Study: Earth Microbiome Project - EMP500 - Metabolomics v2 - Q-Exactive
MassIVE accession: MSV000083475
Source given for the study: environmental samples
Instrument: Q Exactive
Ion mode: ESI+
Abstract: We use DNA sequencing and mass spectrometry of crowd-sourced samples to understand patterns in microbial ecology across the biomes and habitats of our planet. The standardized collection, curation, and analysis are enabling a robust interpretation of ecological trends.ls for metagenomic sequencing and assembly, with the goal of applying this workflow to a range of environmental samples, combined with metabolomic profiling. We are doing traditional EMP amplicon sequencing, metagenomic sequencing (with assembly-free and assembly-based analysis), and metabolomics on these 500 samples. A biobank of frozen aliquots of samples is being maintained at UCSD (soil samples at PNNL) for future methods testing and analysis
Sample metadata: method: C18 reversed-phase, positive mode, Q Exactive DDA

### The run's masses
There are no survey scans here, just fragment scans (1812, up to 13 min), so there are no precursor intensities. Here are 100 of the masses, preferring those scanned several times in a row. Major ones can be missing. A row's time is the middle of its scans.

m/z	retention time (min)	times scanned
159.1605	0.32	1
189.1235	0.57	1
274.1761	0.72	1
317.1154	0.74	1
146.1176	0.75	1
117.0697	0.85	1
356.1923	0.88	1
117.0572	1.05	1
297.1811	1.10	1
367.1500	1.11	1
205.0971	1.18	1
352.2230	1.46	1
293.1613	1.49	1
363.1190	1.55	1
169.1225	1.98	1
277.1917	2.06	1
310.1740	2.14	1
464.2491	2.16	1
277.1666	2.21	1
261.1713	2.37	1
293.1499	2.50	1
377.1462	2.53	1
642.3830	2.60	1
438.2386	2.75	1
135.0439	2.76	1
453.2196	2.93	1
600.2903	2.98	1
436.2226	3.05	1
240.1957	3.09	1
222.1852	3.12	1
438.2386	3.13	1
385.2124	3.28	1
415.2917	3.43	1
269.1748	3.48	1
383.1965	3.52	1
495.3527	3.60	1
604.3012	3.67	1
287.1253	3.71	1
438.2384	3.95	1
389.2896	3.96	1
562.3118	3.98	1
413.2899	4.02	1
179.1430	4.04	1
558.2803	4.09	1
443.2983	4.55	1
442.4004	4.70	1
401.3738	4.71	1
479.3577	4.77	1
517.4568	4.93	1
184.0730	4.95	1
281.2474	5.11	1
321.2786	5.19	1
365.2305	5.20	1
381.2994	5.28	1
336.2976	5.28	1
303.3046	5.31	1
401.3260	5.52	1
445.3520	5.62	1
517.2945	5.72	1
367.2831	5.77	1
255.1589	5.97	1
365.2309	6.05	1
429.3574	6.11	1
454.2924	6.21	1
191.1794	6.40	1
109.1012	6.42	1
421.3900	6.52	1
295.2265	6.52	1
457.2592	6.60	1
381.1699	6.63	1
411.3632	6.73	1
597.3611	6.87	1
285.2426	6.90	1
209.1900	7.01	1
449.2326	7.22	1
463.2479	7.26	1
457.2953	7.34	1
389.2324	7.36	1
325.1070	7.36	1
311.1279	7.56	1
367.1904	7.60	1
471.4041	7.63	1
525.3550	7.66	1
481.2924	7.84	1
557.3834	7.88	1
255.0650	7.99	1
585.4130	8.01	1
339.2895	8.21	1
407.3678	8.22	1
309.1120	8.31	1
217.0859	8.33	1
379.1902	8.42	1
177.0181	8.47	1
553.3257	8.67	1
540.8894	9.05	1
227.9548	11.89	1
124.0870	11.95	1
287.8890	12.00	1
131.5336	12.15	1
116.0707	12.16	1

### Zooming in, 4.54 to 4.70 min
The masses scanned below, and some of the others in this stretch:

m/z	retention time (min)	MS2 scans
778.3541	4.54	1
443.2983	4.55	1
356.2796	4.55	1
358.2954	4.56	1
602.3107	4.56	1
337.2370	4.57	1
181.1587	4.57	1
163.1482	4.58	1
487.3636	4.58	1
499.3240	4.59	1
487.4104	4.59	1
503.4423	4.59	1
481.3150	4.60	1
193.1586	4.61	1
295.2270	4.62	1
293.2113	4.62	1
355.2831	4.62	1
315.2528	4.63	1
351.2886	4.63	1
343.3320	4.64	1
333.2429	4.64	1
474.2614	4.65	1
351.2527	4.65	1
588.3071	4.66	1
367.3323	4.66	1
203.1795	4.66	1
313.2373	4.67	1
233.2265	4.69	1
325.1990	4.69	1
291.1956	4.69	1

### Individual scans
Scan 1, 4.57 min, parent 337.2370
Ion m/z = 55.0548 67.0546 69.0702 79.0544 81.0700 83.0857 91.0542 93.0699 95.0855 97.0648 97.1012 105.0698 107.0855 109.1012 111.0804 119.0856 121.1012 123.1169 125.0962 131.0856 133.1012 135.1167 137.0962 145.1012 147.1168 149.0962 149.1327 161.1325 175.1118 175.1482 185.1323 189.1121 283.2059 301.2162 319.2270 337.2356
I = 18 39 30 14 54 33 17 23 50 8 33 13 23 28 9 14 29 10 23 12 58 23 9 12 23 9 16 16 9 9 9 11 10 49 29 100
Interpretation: Composition C20H33O4+; not identified further.
Peaks:
337.2356 C20H33O4+ (precursor)
319.2270 C20H31O3+ loss of H2O
301.2162 C20H29O2+ loss of 2 H2O
283.2059 C20H27O+ loss of 3 H2O
189.1121 C9H17O4+ loss of C11H16
185.1323 C14H17+
175.1482 C13H19+ loss of C7H14O4
175.1118 C12H15O+ loss of C8H18O3
161.1325 C12H17+ loss of C8H16O4
149.1327 C11H17+ loss of C9H16O4
149.0962 C10H13O+ loss of C10H20O3
147.1168 C11H15+ loss of C9H18O4
145.1012 C11H13+ loss of C9H20O4
137.0962 C9H13O+
131.0856 C10H11+
125.0962 C8H13O+
119.0856 C9H11+
111.0804 C7H11O+
109.1012 C8H13+
107.0855 C8H11+
105.0698 C8H9+
97.1012 C7H13+
97.0648 C6H9O+
95.0855 C7H11+
93.0699 C7H9+
91.0542 C7H7+
83.0857 C6H11+
81.0700 C6H9+
79.0544 C6H7+
69.0702 C5H9+
67.0546 C5H7+
55.0548 C4H7+

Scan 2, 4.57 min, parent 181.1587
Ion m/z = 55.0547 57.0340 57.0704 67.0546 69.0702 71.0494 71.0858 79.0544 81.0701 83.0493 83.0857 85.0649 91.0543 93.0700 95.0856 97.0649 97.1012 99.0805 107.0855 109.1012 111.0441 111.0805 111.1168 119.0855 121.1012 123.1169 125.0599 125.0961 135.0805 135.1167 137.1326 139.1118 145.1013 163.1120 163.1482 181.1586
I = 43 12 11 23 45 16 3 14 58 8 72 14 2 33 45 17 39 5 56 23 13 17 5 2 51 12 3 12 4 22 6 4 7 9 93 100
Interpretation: Composition C12H21O+; not identified further.
Peaks:
181.1586 C12H21O+ (precursor)
163.1482 C12H19+ loss of H2O
139.1118 C9H15O+ loss of C3H6
137.1326 C10H17+ loss of C2H4O
125.0961 C8H13O+ loss of C4H8
111.1168 C8H15+ loss of C4H6O
111.0805 C7H11O+ loss of C5H10
109.1012 C8H13+ loss of C4H8O
107.0855 C8H11+ loss of C4H10O
99.0805 C6H11O+ loss of C6H10
97.1012 C7H13+ loss of C5H8O
97.0649 C6H9O+ loss of C6H12
95.0856 C7H11+ loss of C5H10O
93.0700 C7H9+ loss of C5H12O
85.0649 C5H9O+ loss of C7H12
83.0857 C6H11+ loss of C6H10O
83.0493 C5H7O+ loss of C7H14
81.0701 C6H9+ loss of C6H12O
79.0544 C6H7+ loss of C6H14O
71.0494 C4H7O+ loss of C8H14
69.0702 C5H9+ loss of C7H12O
67.0546 C5H7+ loss of C7H14O
57.0704 C4H9+ loss of C8H12O
57.0340 C3H5O+ loss of C9H16
55.0547 C4H7+ loss of C8H14O

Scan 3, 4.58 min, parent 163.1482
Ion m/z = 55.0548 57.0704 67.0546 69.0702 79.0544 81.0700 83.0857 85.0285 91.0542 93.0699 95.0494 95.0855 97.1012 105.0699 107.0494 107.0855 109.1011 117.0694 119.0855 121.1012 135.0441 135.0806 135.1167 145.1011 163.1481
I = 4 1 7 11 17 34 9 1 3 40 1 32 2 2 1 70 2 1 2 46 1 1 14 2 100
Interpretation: Composition C12H19+; not identified further.
Peaks:
163.1481 C12H19+ (precursor)
107.0855 C8H11+ loss of C4H8
95.0855 C7H11+ loss of C5H8
93.0699 C7H9+ loss of C5H10
91.0542 C7H7+ loss of C5H12
83.0857 C6H11+ loss of C6H8
81.0700 C6H9+ loss of C6H10
79.0544 C6H7+ loss of C6H12
69.0702 C5H9+ loss of C7H10
67.0546 C5H7+ loss of C7H12
55.0548 C4H7+ loss of C8H12

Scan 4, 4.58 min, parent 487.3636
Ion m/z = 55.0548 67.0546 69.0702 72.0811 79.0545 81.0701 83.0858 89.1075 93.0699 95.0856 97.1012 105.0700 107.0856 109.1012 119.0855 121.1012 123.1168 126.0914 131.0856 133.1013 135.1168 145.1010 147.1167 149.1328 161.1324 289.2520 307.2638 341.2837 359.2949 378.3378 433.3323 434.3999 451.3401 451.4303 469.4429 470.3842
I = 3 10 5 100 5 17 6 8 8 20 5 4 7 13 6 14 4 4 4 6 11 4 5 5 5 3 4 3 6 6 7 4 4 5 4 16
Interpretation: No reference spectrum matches. Formula candidates: C28H47N4O3+ 0.08. By mass alone: 147.1167 C11H15+, 119.0855 C9H11+, 109.1012 C8H13+, 107.0856 C8H11+, 95.0856 C7H11+, 93.0699 C7H9+, 89.1075 C4H13N2+, 83.0858 C6H11+, 81.0701 C6H9+, 72.0811 C4H10N+, 67.0546 C5H7+.

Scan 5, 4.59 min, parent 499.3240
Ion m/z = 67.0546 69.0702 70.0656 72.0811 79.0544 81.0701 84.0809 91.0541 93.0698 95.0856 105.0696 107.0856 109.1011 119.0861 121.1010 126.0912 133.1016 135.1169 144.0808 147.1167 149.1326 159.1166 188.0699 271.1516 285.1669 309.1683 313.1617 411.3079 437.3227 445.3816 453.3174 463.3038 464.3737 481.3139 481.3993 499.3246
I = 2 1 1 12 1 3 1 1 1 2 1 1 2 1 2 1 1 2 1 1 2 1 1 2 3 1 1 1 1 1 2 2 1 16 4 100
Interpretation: Ion formula probably C25H48NaO8+. Another ion of the same compound would help confirm this.
Peaks:
499.3246 C25H48NaO8+ (precursor)
481.3139 C25H46NaO7+ loss of H2O
453.3174 C24H46NaO6+ loss of CH2O2
437.3227 C24H46NaO5+ loss of CH2O3
411.3079 C22H44NaO5+ loss of C3H4O3
313.1617 C14H26NaO6+ loss of C11H22O2
285.1669 C13H26NaO5+
271.1516 C12H24NaO5+
159.1166 C12H15+
149.1326 C11H17+
147.1167 C11H15+
119.0861 C9H11+
109.1011 C8H13+
107.0856 C8H11+
105.0696 C8H9+
95.0856 C7H11+
93.0698 C7H9+
91.0541 C7H7+
81.0701 C6H9+
79.0544 C6H7+
69.0702 C5H9+
67.0546 C5H7+

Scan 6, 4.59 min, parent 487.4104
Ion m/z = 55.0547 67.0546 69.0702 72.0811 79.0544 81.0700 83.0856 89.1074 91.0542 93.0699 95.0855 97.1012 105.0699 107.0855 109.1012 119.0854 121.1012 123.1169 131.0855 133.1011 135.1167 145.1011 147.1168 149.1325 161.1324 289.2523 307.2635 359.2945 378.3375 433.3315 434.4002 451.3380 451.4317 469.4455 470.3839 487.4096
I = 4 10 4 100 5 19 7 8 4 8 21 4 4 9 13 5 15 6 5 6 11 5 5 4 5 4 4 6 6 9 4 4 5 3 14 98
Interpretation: Ion formula probably C27H55N2O5+.
Peaks:
487.4096 C27H55N2O5+ (precursor)
470.3839 C27H52NO5+ loss of NH3
378.3375 C24H44NO2+
359.2945 C24H39O2+
161.1324 C12H17+
149.1325 C11H17+
147.1168 C11H15+
145.1011 C11H13+
131.0855 C10H11+
119.0854 C9H11+
109.1012 C8H13+
107.0855 C8H11+
105.0699 C8H9+
97.1012 C7H13+
95.0855 C7H11+
93.0699 C7H9+
89.1074 C4H13N2+
83.0856 C6H11+
81.0700 C6H9+
79.0544 C6H7+
72.0811 C4H10N+
67.0546 C5H7+
55.0547 C4H7+

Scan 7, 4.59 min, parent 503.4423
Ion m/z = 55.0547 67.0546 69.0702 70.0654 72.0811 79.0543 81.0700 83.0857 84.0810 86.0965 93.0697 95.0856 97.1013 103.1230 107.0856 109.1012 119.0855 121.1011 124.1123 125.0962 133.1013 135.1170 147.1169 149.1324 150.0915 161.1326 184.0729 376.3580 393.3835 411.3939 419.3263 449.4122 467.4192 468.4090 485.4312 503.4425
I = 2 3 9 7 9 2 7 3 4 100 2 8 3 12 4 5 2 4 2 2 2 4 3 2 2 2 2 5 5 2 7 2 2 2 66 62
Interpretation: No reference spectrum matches. Formula candidates: C28H59N2O5+ 0.71. If right, neutral C28H58N2O5, [M+H]+. Under C28H59N2O5+: assigned ions: 485.4312 C28H57N2O4+, 393.3835 C25H49N2O+, 376.3580 C25H46NO+, 109.1012 C8H13+, 103.1230 C5H15N2+, 95.0856 C7H11+, 86.0965 C5H12N+, 81.0700 C6H9+, 72.0811 C4H10N+, 70.0654 C4H8N+, 69.0702 C5H9+. Precursor loses H2O to 485.4312.

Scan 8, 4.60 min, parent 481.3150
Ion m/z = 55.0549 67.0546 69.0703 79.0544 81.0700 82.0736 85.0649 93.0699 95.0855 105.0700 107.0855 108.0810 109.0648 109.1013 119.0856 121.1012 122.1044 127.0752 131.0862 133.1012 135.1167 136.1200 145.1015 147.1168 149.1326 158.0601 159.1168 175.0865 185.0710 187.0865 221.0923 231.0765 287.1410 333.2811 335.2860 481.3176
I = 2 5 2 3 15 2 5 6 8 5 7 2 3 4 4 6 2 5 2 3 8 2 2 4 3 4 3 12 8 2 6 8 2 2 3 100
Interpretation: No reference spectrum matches. No confident formula. By mass alone: 159.1168 C12H15+, 149.1326 C11H17+, 147.1168 C11H15+, 145.1015 C11H13+, 127.0752 C7H11O2+, 119.0856 C9H11+, 109.1013 C8H13+, 109.0648 C7H9O+, 108.0810 C7H10N+, 107.0855 C8H11+, 105.0700 C8H9+, 95.0855 C7H11+, 93.0699 C7H9+, 85.0649 C5H9O+, 81.0700 C6H9+, 79.0544 C6H7+, 69.0703 C5H9+, 67.0546 C5H7+.

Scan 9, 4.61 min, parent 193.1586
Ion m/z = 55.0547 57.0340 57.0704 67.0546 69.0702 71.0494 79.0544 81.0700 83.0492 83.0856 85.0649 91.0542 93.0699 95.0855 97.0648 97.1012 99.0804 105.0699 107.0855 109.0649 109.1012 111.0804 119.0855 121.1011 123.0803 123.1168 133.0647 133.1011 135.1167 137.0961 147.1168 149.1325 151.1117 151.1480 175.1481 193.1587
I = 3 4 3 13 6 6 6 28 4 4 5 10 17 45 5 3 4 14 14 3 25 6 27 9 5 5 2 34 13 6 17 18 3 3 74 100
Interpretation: Composition C13H21O+; not identified further.
Peaks:
193.1587 C13H21O+ (precursor)
175.1481 C13H19+ loss of H2O
151.1480 C11H19+ loss of C2H2O
149.1325 C11H17+ loss of C2H4O
147.1168 C11H15+ loss of C2H6O
137.0961 C9H13O+ loss of C4H8
123.0803 C8H11O+ loss of C5H10
119.0855 C9H11+ loss of C4H10O
111.0804 C7H11O+ loss of C6H10
109.1012 C8H13+ loss of C5H8O
109.0649 C7H9O+ loss of C6H12
107.0855 C8H11+ loss of C5H10O
105.0699 C8H9+ loss of C5H12O
99.0804 C6H11O+ loss of C7H10
97.0648 C6H9O+ loss of C7H12
95.0855 C7H11+ loss of C6H10O
93.0699 C7H9+ loss of C6H12O
91.0542 C7H7+ loss of C6H14O
85.0649 C5H9O+ loss of C8H12
83.0856 C6H11+ loss of C7H10O
83.0492 C5H7O+ loss of C8H14
81.0700 C6H9+ loss of C7H12O
79.0544 C6H7+ loss of C7H14O
71.0494 C4H7O+ loss of C9H14
69.0702 C5H9+ loss of C8H12O
67.0546 C5H7+ loss of C8H14O
57.0704 C4H9+ loss of C9H12O
57.0340 C3H5O+ loss of C10H16
55.0547 C4H7+ loss of C9H14O

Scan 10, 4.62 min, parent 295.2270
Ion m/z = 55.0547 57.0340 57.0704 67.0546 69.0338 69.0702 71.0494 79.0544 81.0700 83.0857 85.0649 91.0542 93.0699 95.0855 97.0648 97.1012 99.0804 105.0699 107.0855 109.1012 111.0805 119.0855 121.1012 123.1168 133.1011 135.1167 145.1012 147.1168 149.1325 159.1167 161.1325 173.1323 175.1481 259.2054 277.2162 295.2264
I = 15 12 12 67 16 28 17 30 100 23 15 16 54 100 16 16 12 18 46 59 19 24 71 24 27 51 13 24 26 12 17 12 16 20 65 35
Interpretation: Composition C18H31O3+; not identified further.
Peaks:
295.2264 C18H31O3+ (precursor)
277.2162 C18H29O2+ loss of H2O
259.2054 C18H27O+ loss of 2 H2O
175.1481 C13H19+ loss of C5H12O3
161.1325 C12H17+ loss of C6H14O3
159.1167 C12H15+
149.1325 C11H17+ loss of C7H14O3
147.1168 C11H15+ loss of C7H16O3
145.1012 C11H13+
119.0855 C9H11+ loss of C9H20O3
111.0805 C7H11O+ loss of C11H20O2
109.1012 C8H13+ loss of C10H18O3
107.0855 C8H11+ loss of C10H20O3
105.0699 C8H9+ loss of C10H22O3
99.0804 C6H11O+ loss of C12H20O2
97.1012 C7H13+ loss of C11H18O3
97.0648 C6H9O+ loss of C12H22O2
95.0855 C7H11+
93.0699 C7H9+
91.0542 C7H7+
85.0649 C5H9O+
83.0857 C6H11+
81.0700 C6H9+
79.0544 C6H7+
71.0494 C4H7O+
69.0702 C5H9+
69.0338 C4H5O+
67.0546 C5H7+
57.0704 C4H9+
57.0340 C3H5O+
55.0547 C4H7+

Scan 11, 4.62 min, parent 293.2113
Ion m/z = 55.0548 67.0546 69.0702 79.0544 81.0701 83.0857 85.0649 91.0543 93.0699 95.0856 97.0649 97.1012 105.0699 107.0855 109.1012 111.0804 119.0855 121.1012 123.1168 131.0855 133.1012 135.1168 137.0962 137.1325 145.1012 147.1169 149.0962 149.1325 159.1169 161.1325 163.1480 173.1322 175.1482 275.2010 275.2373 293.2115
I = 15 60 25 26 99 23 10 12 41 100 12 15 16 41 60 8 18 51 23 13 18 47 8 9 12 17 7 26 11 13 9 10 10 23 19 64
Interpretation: Composition C18H29O3+; not identified further.
Peaks:
293.2115 C18H29O3+ (precursor)
275.2010 C18H27O2+ loss of H2O
175.1482 C13H19+ loss of C5H10O3
173.1322 C13H17+ loss of C5H12O3
163.1480 C12H19+ loss of C6H10O3
161.1325 C12H17+ loss of C6H12O3
159.1169 C12H15+ loss of C6H14O3
149.1325 C11H17+ loss of C7H12O3
149.0962 C10H13O+ loss of C8H16O2
147.1169 C11H15+ loss of C7H14O3
145.1012 C11H13+ loss of C7H16O3
137.1325 C10H17+ loss of C8H12O3
137.0962 C9H13O+ loss of C9H16O2
131.0855 C10H11+ loss of C8H18O3
119.0855 C9H11+ loss of C9H18O3
111.0804 C7H11O+ loss of C11H18O2
109.1012 C8H13+ loss of C10H16O3
107.0855 C8H11+ loss of C10H18O3
105.0699 C8H9+ loss of C10H20O3
97.1012 C7H13+ loss of C11H16O3
97.0649 C6H9O+ loss of C12H20O2
95.0856 C7H11+ loss of C11H18O3
93.0699 C7H9+
91.0543 C7H7+
85.0649 C5H9O+
83.0857 C6H11+
81.0701 C6H9+
79.0544 C6H7+
69.0702 C5H9+
67.0546 C5H7+
55.0548 C4H7+

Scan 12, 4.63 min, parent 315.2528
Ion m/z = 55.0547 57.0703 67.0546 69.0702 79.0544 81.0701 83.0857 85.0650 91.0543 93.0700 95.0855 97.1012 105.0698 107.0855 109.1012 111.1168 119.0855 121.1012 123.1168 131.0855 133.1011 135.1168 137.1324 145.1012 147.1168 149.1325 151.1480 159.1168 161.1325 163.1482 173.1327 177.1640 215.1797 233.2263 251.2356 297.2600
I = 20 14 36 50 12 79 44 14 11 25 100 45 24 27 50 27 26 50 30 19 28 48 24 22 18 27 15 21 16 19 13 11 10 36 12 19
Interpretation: Ion formula probably C18H35O4+. This scan alone may not settle the call.
Peaks:
233.2263 C17H29+
215.1797 C16H23+
173.1327 C13H17+
163.1482 C12H19+
161.1325 C12H17+
159.1168 C12H15+
151.1480 C11H19+ loss of C7H16O4
149.1325 C11H17+
147.1168 C11H15+
145.1012 C11H13+
137.1324 C10H17+ loss of C8H18O4
131.0855 C10H11+
119.0855 C9H11+
111.1168 C8H15+
109.1012 C8H13+
107.0855 C8H11+
105.0698 C8H9+
97.1012 C7H13+
95.0855 C7H11+
93.0700 C7H9+
91.0543 C7H7+
85.0650 C5H9O+
83.0857 C6H11+
81.0701 C6H9+
79.0544 C6H7+
69.0702 C5H9+
67.0546 C5H7+
57.0703 C4H9+
55.0547 C4H7+

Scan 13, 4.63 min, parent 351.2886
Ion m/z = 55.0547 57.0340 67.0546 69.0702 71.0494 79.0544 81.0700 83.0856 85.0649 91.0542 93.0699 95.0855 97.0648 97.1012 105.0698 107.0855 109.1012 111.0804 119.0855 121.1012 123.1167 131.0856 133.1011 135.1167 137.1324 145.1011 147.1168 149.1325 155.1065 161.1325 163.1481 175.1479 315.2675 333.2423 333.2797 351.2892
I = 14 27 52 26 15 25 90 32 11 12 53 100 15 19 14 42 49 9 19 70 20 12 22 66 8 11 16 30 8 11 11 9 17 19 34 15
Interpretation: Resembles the [M+H-H2O]+ spectrum of FA 18:1;O2 (m/z 297.2424); the precursor differs by +C4H6. That gives C22H39O3+. Treat the relationship as a lead only.
Peaks:
351.2892 C22H39O3+ (precursor)
333.2797 C22H37O2+ loss of H2O
315.2675 C22H35O+ loss of 2 H2O
175.1479 C13H19+ loss of C9H20O3
163.1481 C12H19+ loss of C10H20O3
161.1325 C12H17+ loss of C10H22O3
149.1325 C11H17+
147.1168 C11H15+
145.1011 C11H13+
137.1324 C10H17+
131.0856 C10H11+
119.0855 C9H11+
111.0804 C7H11O+
109.1012 C8H13+
107.0855 C8H11+
105.0698 C8H9+
97.1012 C7H13+
97.0648 C6H9O+
95.0855 C7H11+
93.0699 C7H9+
91.0542 C7H7+
85.0649 C5H9O+
83.0856 C6H11+
81.0700 C6H9+
79.0544 C6H7+
71.0494 C4H7O+
69.0702 C5H9+
67.0546 C5H7+
57.0340 C3H5O+
55.0547 C4H7+

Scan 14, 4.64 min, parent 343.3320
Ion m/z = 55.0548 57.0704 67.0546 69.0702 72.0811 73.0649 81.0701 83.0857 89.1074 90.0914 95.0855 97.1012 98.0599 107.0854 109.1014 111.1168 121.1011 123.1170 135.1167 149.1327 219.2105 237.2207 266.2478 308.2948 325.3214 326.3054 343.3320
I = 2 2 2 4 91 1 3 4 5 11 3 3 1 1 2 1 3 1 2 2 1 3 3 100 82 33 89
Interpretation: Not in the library, but it fragments like 3-hydroxylauroyl putrescine (CCCCCCCCCC(O)CC(=O)NCCCCN) offset by +56.0626 = +C4H8. Likely C20H42N2O2, observed as [M+H]+. Reads as C4H8 more (longer chain). The formula is firmer than the structure.
Peaks:
343.3320 C20H43N2O2+ (precursor)
326.3054 C20H40NO2+ loss of NH3
325.3214 C20H41N2O+ loss of H2O
308.2948 C20H38NO+ loss of H2O + NH3
266.2478 C17H32NO+
111.1168 C8H15+
107.0854 C8H11+
98.0599 C5H8NO+
97.1012 C7H13+
95.0855 C7H11+
89.1074 C4H13N2+
83.0857 C6H11+
81.0701 C6H9+
73.0649 C4H9O+
72.0811 C4H10N+
69.0702 C5H9+
57.0704 C4H9+
55.0548 C4H7+

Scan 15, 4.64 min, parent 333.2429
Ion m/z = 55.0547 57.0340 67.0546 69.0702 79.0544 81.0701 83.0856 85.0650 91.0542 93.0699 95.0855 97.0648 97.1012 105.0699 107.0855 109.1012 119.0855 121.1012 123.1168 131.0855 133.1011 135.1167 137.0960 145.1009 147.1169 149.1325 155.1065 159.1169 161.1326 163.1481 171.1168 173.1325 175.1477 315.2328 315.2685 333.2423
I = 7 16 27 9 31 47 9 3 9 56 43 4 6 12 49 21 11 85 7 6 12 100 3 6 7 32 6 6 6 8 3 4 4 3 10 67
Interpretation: Composition C21H33O3+; not identified further.
Peaks:
333.2423 C21H33O3+ (precursor)
163.1481 C12H19+ loss of C9H14O3
161.1326 C12H17+ loss of C9H16O3
159.1169 C12H15+ loss of C9H18O3
155.1065 C9H15O2+ loss of C12H18O
149.1325 C11H17+ loss of C10H16O3
147.1169 C11H15+ loss of C10H18O3
145.1009 C11H13+ loss of C10H20O3
131.0855 C10H11+
119.0855 C9H11+
109.1012 C8H13+
107.0855 C8H11+
105.0699 C8H9+
97.1012 C7H13+
97.0648 C6H9O+
95.0855 C7H11+
93.0699 C7H9+
91.0542 C7H7+
83.0856 C6H11+
81.0701 C6H9+
79.0544 C6H7+
69.0702 C5H9+
67.0546 C5H7+
57.0340 C3H5O+
55.0547 C4H7+

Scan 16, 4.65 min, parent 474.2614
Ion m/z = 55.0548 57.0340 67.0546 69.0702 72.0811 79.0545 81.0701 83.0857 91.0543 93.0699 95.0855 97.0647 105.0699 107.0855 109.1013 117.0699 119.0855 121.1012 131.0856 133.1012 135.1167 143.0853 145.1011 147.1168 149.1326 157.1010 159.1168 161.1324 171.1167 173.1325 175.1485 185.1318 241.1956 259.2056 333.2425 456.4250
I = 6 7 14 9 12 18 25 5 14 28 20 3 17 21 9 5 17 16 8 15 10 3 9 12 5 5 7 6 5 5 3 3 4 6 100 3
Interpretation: Level 3: LPE 18:4 | C23H40NO7P | [M+H]+. The chain is known only by its carbons and double bonds.
Peaks:
333.2425 C21H33O3+ loss of C2H8NO4P
259.2056 C18H27O+
173.1325 C13H17+
171.1167 C13H15+
161.1324 C12H17+
159.1168 C12H15+
157.1010 C12H13+
149.1326 C11H17+
147.1168 C11H15+
145.1011 C11H13+
131.0856 C10H11+
119.0855 C9H11+
117.0699 C9H9+
109.1013 C8H13+
107.0855 C8H11+
105.0699 C8H9+
95.0855 C7H11+
93.0699 C7H9+
91.0543 C7H7+
83.0857 C6H11+
81.0701 C6H9+
79.0545 C6H7+
72.0811 C4H10N+
69.0702 C5H9+
67.0546 C5H7+
57.0340 C3H5O+
55.0548 C4H7+

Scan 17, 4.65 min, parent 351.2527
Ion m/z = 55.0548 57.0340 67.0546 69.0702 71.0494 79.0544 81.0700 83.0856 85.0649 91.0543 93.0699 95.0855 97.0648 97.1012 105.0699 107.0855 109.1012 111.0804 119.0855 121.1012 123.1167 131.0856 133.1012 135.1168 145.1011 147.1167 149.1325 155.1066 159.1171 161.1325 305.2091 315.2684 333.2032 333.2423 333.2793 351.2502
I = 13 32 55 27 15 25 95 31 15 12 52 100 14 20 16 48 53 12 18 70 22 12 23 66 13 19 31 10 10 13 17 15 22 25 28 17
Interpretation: Tentatively the lipid MG 18:4 (C21H34O4, [M+H]+).
Peaks:
351.2502 C21H35O4+ (precursor)
333.2423 C21H33O3+ loss of H2O
161.1325 C12H17+ loss of C9H18O4
159.1171 C12H15+ loss of C9H20O4
155.1066 C9H15O2+ loss of C12H20O2
149.1325 C11H17+
147.1167 C11H15+
145.1011 C11H13+
131.0856 C10H11+
119.0855 C9H11+
111.0804 C7H11O+
109.1012 C8H13+
107.0855 C8H11+
105.0699 C8H9+
97.1012 C7H13+
97.0648 C6H9O+
95.0855 C7H11+
93.0699 C7H9+
91.0543 C7H7+
85.0649 C5H9O+
83.0856 C6H11+
81.0700 C6H9+
79.0544 C6H7+
71.0494 C4H7O+
69.0702 C5H9+
67.0546 C5H7+
57.0340 C3H5O+
55.0548 C4H7+

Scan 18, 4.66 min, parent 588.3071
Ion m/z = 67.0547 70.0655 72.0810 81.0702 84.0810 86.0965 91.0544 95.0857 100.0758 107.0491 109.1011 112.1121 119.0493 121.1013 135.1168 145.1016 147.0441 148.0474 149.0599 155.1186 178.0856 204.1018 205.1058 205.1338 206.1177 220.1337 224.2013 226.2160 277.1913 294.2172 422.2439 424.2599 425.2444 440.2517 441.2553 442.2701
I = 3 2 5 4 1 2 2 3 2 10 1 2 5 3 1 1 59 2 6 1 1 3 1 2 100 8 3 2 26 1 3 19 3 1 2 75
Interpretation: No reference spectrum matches. Formula candidates: C34H42N3O6+ 0.36. By mass alone: 107.0491 C7H7O+, 72.0810 C4H10N+.

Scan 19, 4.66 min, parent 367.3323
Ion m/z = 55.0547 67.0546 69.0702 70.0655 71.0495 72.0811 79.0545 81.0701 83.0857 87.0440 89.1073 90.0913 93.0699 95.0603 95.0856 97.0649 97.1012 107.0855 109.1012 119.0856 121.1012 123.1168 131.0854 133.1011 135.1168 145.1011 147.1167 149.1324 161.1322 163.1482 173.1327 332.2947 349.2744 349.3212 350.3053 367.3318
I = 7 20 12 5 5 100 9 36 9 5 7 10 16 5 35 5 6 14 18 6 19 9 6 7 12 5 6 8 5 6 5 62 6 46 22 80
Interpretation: Tentatively the lipid FA 18:2;O amide of putrescine (C22H42N2O2, [M+H]+).
Peaks:
367.3318 C22H43N2O2+ (precursor)
350.3053 C22H40NO2+ loss of NH3
349.3212 C22H41N2O+ loss of H2O
332.2947 C22H38NO+ loss of H2O + NH3
173.1327 C13H17+
163.1482 C12H19+
161.1322 C12H17+
149.1324 C11H17+
147.1167 C11H15+
145.1011 C11H13+
131.0854 C10H11+
119.0856 C9H11+
109.1012 C8H13+
107.0855 C8H11+
97.1012 C7H13+
97.0649 C6H9O+
95.0856 C7H11+
95.0603 C5H7N2+
93.0699 C7H9+
90.0913 C4H12NO+
89.1073 C4H13N2+
87.0440 C4H7O2+
83.0857 C6H11+
81.0701 C6H9+
79.0545 C6H7+
72.0811 C4H10N+
71.0495 C4H7O+
70.0655 C4H8N+
69.0702 C5H9+
67.0546 C5H7+
55.0547 C4H7+

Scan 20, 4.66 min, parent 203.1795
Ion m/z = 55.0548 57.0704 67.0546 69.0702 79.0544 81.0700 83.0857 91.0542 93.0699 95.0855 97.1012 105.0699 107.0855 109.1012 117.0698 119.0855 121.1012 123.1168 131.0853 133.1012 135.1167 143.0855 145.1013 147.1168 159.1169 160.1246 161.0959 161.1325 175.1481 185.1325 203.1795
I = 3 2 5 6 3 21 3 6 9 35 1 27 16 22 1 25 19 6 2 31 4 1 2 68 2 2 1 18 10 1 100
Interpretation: Composition C15H23+; not identified further.
Peaks:
203.1795 C15H23+ (precursor)
175.1481 C13H19+ loss of C2H4
161.1325 C12H17+ loss of C3H6
147.1168 C11H15+ loss of C4H8
119.0855 C9H11+ loss of C6H12
109.1012 C8H13+ loss of C7H10
107.0855 C8H11+ loss of C7H12
105.0699 C8H9+ loss of C7H14
95.0855 C7H11+ loss of C8H12
93.0699 C7H9+ loss of C8H14
91.0542 C7H7+ loss of C8H16
83.0857 C6H11+ loss of C9H12
81.0700 C6H9+ loss of C9H14
79.0544 C6H7+ loss of C9H16
69.0702 C5H9+ loss of C10H14
67.0546 C5H7+ loss of C10H16
55.0548 C4H7+ loss of C11H16

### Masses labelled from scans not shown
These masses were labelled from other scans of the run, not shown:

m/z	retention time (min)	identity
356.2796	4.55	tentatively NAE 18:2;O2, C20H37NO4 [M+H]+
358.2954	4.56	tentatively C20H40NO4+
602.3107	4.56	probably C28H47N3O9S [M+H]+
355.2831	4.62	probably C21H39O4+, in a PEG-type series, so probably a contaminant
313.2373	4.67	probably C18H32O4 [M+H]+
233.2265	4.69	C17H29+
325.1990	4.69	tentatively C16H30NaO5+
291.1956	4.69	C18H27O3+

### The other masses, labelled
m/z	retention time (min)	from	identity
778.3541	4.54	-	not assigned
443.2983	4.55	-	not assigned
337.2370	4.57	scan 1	C20H33O4+
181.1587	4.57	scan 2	C12H21O+
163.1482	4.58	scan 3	C12H19+
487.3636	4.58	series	likely an ethoxylated polymer, one of a series 44.026 Da apart in neutral mass
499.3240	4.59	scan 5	tentatively C25H48NaO8+
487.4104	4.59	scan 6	tentatively C27H55N2O5+
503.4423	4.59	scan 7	not assigned
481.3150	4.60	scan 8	not assigned
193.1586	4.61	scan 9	C13H21O+
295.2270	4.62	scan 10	C18H31O3+
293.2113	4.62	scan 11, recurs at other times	C18H29O3+ (perhaps background, or a peak's tail)
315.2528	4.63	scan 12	tentatively C18H35O4+
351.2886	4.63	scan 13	C22H39O3+
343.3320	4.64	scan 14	probably C20H42N2O2 [M+H]+
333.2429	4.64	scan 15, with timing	probably [M+H-H2O]+ of the molecule that gives 351.2527 (tentatively MG 18:4)
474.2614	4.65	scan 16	LPE 18:4, C23H40NO7P [M+H]+
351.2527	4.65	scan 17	tentatively MG 18:4, C21H34O4 [M+H]+
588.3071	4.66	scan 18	not assigned
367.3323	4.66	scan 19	tentatively FA 18:2;O amide of putrescine, C22H42N2O2 [M+H]+
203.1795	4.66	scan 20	C15H23+

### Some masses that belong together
- At 4.65 min, 2 masses probably come from one molecule, tentatively MG 18:4 (C21H34O4): 351.2527 [M+H]+ and 333.2429 [M+H-H2O]+.